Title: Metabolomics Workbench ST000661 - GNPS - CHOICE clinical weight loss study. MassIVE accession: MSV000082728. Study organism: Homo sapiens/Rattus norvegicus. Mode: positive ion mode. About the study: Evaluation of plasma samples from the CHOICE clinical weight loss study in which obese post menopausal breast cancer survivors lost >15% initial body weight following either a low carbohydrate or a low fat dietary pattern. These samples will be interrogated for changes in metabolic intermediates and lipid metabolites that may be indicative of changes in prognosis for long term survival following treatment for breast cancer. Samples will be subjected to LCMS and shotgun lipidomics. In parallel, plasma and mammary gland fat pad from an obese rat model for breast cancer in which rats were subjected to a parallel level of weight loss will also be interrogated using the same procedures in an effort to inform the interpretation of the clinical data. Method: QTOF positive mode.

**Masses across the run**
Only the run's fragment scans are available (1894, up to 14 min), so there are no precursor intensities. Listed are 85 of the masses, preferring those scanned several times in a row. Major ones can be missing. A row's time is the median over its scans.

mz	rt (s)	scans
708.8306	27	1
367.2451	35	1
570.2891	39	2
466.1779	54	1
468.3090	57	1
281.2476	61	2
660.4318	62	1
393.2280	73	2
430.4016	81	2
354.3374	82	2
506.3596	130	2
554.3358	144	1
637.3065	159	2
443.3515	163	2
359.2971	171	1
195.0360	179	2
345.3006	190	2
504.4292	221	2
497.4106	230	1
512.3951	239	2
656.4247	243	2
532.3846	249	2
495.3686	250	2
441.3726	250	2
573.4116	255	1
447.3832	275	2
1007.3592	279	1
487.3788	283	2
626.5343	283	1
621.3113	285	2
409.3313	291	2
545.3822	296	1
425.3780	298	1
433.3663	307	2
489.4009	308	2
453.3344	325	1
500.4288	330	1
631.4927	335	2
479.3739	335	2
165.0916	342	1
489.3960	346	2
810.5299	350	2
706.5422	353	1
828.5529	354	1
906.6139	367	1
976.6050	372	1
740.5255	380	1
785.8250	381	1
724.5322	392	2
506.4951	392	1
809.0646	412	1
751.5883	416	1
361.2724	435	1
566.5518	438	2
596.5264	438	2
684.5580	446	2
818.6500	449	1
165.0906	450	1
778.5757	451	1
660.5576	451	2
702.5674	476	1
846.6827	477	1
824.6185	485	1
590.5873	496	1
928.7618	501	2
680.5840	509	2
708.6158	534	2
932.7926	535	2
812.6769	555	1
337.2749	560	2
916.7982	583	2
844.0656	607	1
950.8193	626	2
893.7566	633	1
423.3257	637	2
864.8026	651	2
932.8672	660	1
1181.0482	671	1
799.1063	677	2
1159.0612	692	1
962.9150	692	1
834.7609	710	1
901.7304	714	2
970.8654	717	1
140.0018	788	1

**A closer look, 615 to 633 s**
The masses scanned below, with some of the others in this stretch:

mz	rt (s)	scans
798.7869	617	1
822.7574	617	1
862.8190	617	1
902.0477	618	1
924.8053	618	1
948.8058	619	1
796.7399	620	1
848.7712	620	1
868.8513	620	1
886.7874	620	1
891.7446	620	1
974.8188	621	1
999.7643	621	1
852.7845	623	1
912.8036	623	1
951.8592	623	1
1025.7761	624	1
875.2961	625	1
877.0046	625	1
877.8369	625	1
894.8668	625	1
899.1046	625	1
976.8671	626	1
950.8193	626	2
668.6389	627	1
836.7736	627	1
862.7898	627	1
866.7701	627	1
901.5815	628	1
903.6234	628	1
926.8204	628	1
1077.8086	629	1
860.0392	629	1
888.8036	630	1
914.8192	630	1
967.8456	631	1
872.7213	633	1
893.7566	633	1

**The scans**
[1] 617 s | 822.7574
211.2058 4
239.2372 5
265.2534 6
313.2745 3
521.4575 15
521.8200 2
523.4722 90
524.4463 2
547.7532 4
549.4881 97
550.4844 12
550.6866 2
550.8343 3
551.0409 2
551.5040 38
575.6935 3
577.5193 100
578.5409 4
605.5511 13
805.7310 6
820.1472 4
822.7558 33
triacylglycerol; TG 48:1; C51H96O6; [M+NH4]+. Only the total of carbons and double bonds is known.
Peak formulas, by exact mass:
822.7558 C51H100NO6+ precursor
805.7310 C51H97O6+ (loss of NH3)
605.5511 C39H73O4+
577.5193 C37H69O4+
551.5040 C35H67O4+
550.4844 C34H64NO4+
549.4881 C35H65O4+
523.4722 C33H63O4+
521.4575 C33H61O4+
265.2534 C18H33O+
239.2372 C16H31O+
211.2058 C14H27O+

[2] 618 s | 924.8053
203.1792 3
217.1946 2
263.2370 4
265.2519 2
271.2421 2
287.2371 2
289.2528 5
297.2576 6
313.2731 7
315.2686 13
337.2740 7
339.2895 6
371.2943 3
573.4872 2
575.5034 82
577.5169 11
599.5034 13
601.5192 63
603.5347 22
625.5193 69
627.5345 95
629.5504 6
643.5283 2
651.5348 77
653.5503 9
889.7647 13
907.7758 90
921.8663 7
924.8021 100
Lipid: TG 56:6 (C59H102O6, [M+NH4]+). Sum composition; the individual chains are not resolved.
Peak formulas, by exact mass:
924.8021 C59H106NO6+ precursor
907.7758 C59H103O6+ (loss of NH3)
889.7647 C59H101O5+ (loss of H2O + NH3)
653.5503 C43H73O4+
651.5348 C43H71O4+
629.5504 C41H73O4+
627.5345 C41H71O4+
625.5193 C41H69O4+
603.5347 C39H71O4+
601.5192 C39H69O4+
599.5034 C39H67O4+
577.5169 C37H69O4+
575.5034 C37H67O4+
339.2895 C21H39O3+
337.2740 C21H37O3+
315.2686 C22H35O+
313.2731 C19H37O3+
297.2576 C22H33+
289.2528 C20H33O+
263.2370 C18H31O+

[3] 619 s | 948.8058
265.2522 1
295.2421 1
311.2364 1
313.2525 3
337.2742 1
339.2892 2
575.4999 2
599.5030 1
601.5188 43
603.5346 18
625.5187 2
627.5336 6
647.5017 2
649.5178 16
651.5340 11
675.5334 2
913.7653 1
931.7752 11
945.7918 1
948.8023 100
Level 3: TG 58:8 | C61H102O6 | [M+NH4]+. Only the total of carbons and double bonds is known.
Peak formulas, by exact mass:
948.8023 C61H106NO6+ precursor
931.7752 C61H103O6+ (loss of NH3)
675.5334 C45H71O4+
651.5340 C43H71O4+
649.5178 C43H69O4+
647.5017 C43H67O4+
627.5336 C41H71O4+
625.5187 C41H69O4+
603.5346 C39H71O4+
601.5188 C39H69O4+
339.2892 C21H39O3+
313.2525 C22H33O+

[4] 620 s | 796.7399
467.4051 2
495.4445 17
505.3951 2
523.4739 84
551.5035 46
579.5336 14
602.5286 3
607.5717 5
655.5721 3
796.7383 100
triacylglycerol; TG 46:0; C49H94O6; [M+NH4]+. Only the total of carbons and double bonds is known.
Peak formulas, by exact mass:
796.7383 C49H98NO6+ precursor
579.5336 C37H71O4+
551.5035 C35H67O4+
523.4739 C33H63O4+
495.4445 C31H59O4+

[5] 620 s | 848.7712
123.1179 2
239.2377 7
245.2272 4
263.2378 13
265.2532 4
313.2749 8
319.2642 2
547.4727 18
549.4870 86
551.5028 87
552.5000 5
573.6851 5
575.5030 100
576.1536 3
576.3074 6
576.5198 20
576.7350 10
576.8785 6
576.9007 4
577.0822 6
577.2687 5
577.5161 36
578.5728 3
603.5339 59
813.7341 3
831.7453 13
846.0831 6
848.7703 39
[M+NH4]+ of TG 50:2, C53H98O6 (rule-based lipid annotation). Only the total of carbons and double bonds is known.
Peak formulas, by exact mass:
848.7703 C53H102NO6+ precursor
831.7453 C53H99O6+ (loss of NH3)
603.5339 C39H71O4+
576.5198 C33H70NO6+
575.5030 C37H67O4+
552.5000 C34H66NO4+
551.5028 C35H67O4+
549.4870 C35H65O4+
547.4727 C35H63O4+
313.2749 C19H37O3+
265.2532 C18H33O+
263.2378 C18H31O+
239.2377 C16H31O+

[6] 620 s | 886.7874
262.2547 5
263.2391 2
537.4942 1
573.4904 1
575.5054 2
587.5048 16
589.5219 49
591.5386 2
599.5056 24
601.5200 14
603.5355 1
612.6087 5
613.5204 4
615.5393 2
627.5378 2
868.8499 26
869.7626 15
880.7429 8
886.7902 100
Lipid: TG 53:4 (C56H100O6, [M+NH4]+). Sum composition; the individual chains are not resolved.
Peak formulas, by exact mass:
886.7902 C56H104NO6+ precursor
869.7626 C56H101O6+ (loss of NH3)
613.5204 C40H69O4+
612.6087 C42H78NO+
601.5200 C39H69O4+
599.5056 C39H67O4+
591.5386 C38H71O4+
589.5219 C38H69O4+
587.5048 C38H67O4+
262.2547 C18H32N+

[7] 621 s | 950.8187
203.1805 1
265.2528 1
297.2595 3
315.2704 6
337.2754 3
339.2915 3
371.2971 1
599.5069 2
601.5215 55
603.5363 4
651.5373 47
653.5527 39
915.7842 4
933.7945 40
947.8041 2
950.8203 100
[M+NH4]+ of TG 58:7, C61H104O6 (rule-based lipid annotation).
Peak formulas, by exact mass:
950.8203 C61H108NO6+ precursor
933.7945 C61H105O6+ (loss of NH3)
915.7842 C61H103O5+ (loss of H2O + NH3)
653.5527 C43H73O4+
651.5373 C43H71O4+
603.5363 C39H71O4+
601.5215 C39H69O4+
339.2915 C21H39O3+
337.2754 C21H37O3+
315.2704 C22H35O+
297.2595 C22H33+

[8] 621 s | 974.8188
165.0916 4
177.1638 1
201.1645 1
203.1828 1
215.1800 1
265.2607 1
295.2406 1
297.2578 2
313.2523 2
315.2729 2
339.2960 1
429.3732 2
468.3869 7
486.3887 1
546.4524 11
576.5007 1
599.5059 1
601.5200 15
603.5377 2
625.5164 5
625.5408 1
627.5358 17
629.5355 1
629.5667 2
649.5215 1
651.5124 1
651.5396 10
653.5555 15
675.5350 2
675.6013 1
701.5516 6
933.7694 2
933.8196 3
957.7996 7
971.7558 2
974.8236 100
Ion formula C63H108NO6+; adduct and structure open. Confidence 0.94. Likely class: Glycerolipids.
Peak formulas, by exact mass:
974.8236 C63H108NO6+ precursor
933.8196 C61H107NO5+•
701.5516 C47H73O4+
675.5350 C45H71O4+
651.5396 C43H71O4+
649.5215 C43H69O4+
629.5667 C45H73O+
627.5358 C41H71O4+
625.5408 C38H73O6+
625.5164 C41H69O4+
603.5377 C39H71O4+
601.5200 C39H69O4+
599.5059 C39H67O4+
576.5007 C36H66NO4+
546.4524 C34H60NO4+
468.3869 C31H50NO2+
429.3732 C29H49O2+
313.2523 C22H33O+
297.2578 C22H33+
295.2406 C22H31+
215.1800 C16H23+
201.1645 C15H21+
165.0916 C10H13O2+

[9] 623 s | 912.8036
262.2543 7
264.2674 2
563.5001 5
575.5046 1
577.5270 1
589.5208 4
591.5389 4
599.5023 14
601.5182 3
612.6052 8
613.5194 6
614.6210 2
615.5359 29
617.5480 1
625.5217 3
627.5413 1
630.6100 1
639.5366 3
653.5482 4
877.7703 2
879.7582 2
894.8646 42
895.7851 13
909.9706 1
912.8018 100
Lipid: TG 55:5 (C58H102O6, [M+NH4]+). Only the total of carbons and double bonds is known.
Peak formulas, by exact mass:
912.8018 C58H106NO6+ precursor
877.7703 C58H101O5+ (loss of H2O + NH3)
653.5482 C43H73O4+
639.5366 C42H71O4+
625.5217 C41H69O4+
615.5359 C40H71O4+
614.6210 C42H80NO+
613.5194 C40H69O4+
601.5182 C39H69O4+
599.5023 C39H67O4+
589.5208 C38H69O4+
264.2674 C18H34N+
262.2543 C18H32N+

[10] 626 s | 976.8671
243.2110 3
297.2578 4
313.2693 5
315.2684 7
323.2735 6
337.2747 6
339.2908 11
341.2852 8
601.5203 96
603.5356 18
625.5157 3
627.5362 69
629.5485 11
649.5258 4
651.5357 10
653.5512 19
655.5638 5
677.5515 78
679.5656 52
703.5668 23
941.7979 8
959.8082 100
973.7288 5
Best ion formula, uncertain: C62H115NNaO5+. Another ion of the same compound would help confirm this. Confidence 0.73.
Peak formulas, by exact mass:
679.5656 C43H76NaO4+
677.5515 C43H74NaO4+
651.5357 C41H72NaO4+
341.2852 C24H37O+
339.2908 C21H39O3+
337.2747 C21H37O3+

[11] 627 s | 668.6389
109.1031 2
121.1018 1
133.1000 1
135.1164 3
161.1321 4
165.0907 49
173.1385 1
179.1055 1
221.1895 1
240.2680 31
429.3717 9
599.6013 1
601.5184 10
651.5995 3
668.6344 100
Best ion formula, uncertain: C45H82NO2+. Confidence 0.59.
Peak formulas, by exact mass:
668.6344 C45H82NO2+ precursor
429.3717 C29H49O2+
240.2680 C16H34N+
165.0907 C10H13O2+
161.1321 C12H17+
135.1164 C10H15+

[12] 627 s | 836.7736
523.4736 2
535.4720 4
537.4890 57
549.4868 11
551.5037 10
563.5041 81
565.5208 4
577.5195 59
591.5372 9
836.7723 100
Level 3: TG 49:1 | C52H98O6 | [M+NH4]+. Sum composition; the individual chains are not resolved.
Peak formulas, by exact mass:
836.7723 C52H102NO6+ precursor
591.5372 C38H71O4+
577.5195 C37H69O4+
565.5208 C36H69O4+
563.5041 C36H67O4+
551.5037 C35H67O4+
549.4868 C35H65O4+
537.4890 C34H65O4+
535.4720 C34H63O4+

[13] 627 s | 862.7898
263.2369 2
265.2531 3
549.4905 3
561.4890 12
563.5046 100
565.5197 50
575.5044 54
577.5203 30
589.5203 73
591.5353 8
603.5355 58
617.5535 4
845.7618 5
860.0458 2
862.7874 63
[M+NH4]+ of TG 51:2, C54H100O6 (rule-based lipid annotation). Only the total of carbons and double bonds is known.
Peak formulas, by exact mass:
862.7874 C54H104NO6+ precursor
845.7618 C54H101O6+ (loss of NH3)
603.5355 C39H71O4+
591.5353 C38H71O4+
589.5203 C38H69O4+
577.5203 C37H69O4+
575.5044 C37H67O4+
565.5197 C36H69O4+
563.5046 C36H67O4+
561.4890 C36H65O4+

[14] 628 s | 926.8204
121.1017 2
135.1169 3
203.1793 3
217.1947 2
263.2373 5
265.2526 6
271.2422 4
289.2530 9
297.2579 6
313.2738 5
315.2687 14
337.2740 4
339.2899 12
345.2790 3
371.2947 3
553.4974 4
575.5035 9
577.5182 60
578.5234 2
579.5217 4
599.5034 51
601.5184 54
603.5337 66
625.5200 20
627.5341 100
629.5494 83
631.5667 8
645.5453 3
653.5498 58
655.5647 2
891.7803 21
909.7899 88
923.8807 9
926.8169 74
triacylglycerol; TG 56:5; C59H104O6; [M+NH4]+.
Peak formulas, by exact mass:
926.8169 C59H108NO6+ precursor
909.7899 C59H105O6+ (loss of NH3)
891.7803 C59H103O5+ (loss of H2O + NH3)
653.5498 C43H73O4+
631.5667 C41H75O4+
629.5494 C41H73O4+
627.5341 C41H71O4+
625.5200 C41H69O4+
603.5337 C39H71O4+
601.5184 C39H69O4+
599.5034 C39H67O4+
577.5182 C37H69O4+
575.5035 C37H67O4+
339.2899 C21H39O3+
315.2687 C22H35O+
313.2738 C19H37O3+
297.2579 C22H33+
289.2530 C20H33O+
265.2526 C18H33O+
263.2373 C18H31O+

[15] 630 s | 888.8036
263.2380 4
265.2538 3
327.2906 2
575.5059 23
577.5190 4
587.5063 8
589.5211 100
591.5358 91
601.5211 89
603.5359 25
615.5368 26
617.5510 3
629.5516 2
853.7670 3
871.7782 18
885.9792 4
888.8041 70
triacylglycerol; TG 53:3; C56H102O6; [M+NH4]+.
Peak formulas, by exact mass:
888.8041 C56H106NO6+ precursor
871.7782 C56H103O6+ (loss of NH3)
615.5368 C40H71O4+
603.5359 C39H71O4+
601.5211 C39H69O4+
591.5358 C38H71O4+
589.5211 C38H69O4+
587.5063 C38H67O4+
577.5190 C37H69O4+
575.5059 C37H67O4+
263.2380 C18H31O+

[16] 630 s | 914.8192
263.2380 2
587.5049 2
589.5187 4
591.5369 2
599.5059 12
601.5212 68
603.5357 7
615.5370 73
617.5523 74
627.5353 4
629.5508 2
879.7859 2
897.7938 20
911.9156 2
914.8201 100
[M+NH4]+ of TG 55:4, C58H104O6 (rule-based lipid annotation). Only the total of carbons and double bonds is known.
Peak formulas, by exact mass:
914.8201 C58H108NO6+ precursor
897.7938 C58H105O6+ (loss of NH3)
627.5353 C41H71O4+
617.5523 C40H73O4+
615.5370 C40H71O4+
603.5357 C39H71O4+
601.5212 C39H69O4+
599.5059 C39H67O4+
589.5187 C38H69O4+

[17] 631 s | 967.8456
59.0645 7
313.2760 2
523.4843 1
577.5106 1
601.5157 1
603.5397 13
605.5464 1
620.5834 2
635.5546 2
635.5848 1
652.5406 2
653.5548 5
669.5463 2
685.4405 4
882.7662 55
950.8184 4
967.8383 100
Best ion formula, uncertain: C61H111N2O6+. Another ion of the same compound would help confirm this. Confidence 0.76.
Peak formulas, by exact mass:
967.8383 C61H111N2O6+ precursor
950.8184 C61H108NO6+ (loss of NH3)
882.7662 C60H100NO3+
669.5463 C43H73O5+
653.5548 C43H73O4+

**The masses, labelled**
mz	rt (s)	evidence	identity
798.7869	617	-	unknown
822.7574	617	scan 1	TG 48:1, C51H96O6 [M+NH4]+
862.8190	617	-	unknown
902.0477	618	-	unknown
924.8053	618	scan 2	TG 56:6, C59H102O6 [M+NH4]+
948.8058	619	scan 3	TG 58:8, C61H102O6 [M+NH4]+
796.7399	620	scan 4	TG 46:0, C49H94O6 [M+NH4]+
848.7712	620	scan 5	TG 50:2, C53H98O6 [M+NH4]+
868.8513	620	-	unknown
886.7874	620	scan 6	TG 53:4, C56H100O6 [M+NH4]+
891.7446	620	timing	probably [M+Na]+ of the molecule that gives 886.7874 (TG 53:4)
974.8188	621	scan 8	C63H108NO6+
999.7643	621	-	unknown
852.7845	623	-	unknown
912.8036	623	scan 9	TG 55:5, C58H102O6 [M+NH4]+
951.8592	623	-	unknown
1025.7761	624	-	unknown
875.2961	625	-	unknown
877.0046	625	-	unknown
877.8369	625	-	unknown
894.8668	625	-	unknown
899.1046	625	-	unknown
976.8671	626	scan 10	tentatively C62H115NNaO5+
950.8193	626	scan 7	TG 58:7, C61H104O6 [M+NH4]+
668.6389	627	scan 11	tentatively C45H82NO2+
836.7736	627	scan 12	TG 49:1, C52H98O6 [M+NH4]+
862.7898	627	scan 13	TG 51:2, C54H100O6 [M+NH4]+
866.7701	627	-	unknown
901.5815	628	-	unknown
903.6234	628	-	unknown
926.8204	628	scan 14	TG 56:5, C59H104O6 [M+NH4]+
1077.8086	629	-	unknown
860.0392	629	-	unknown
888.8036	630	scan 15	TG 53:3, C56H102O6 [M+NH4]+
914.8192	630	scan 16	TG 55:4, C58H104O6 [M+NH4]+
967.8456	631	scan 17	tentatively C61H111N2O6+
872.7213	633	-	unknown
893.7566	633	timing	probably [M+Na]+ of the molecule that gives 888.8036 (TG 53:3)

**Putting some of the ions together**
- At 620 s, 2 masses probably come from one molecule, TG 53:4 (C56H100O6): 886.7874 [M+NH4]+ and 891.7446 [M+Na]+.
- At 630 s, 2 masses probably come from one molecule, TG 53:3 (C56H102O6): 888.8036 [M+NH4]+ and 893.7566 [M+Na]+.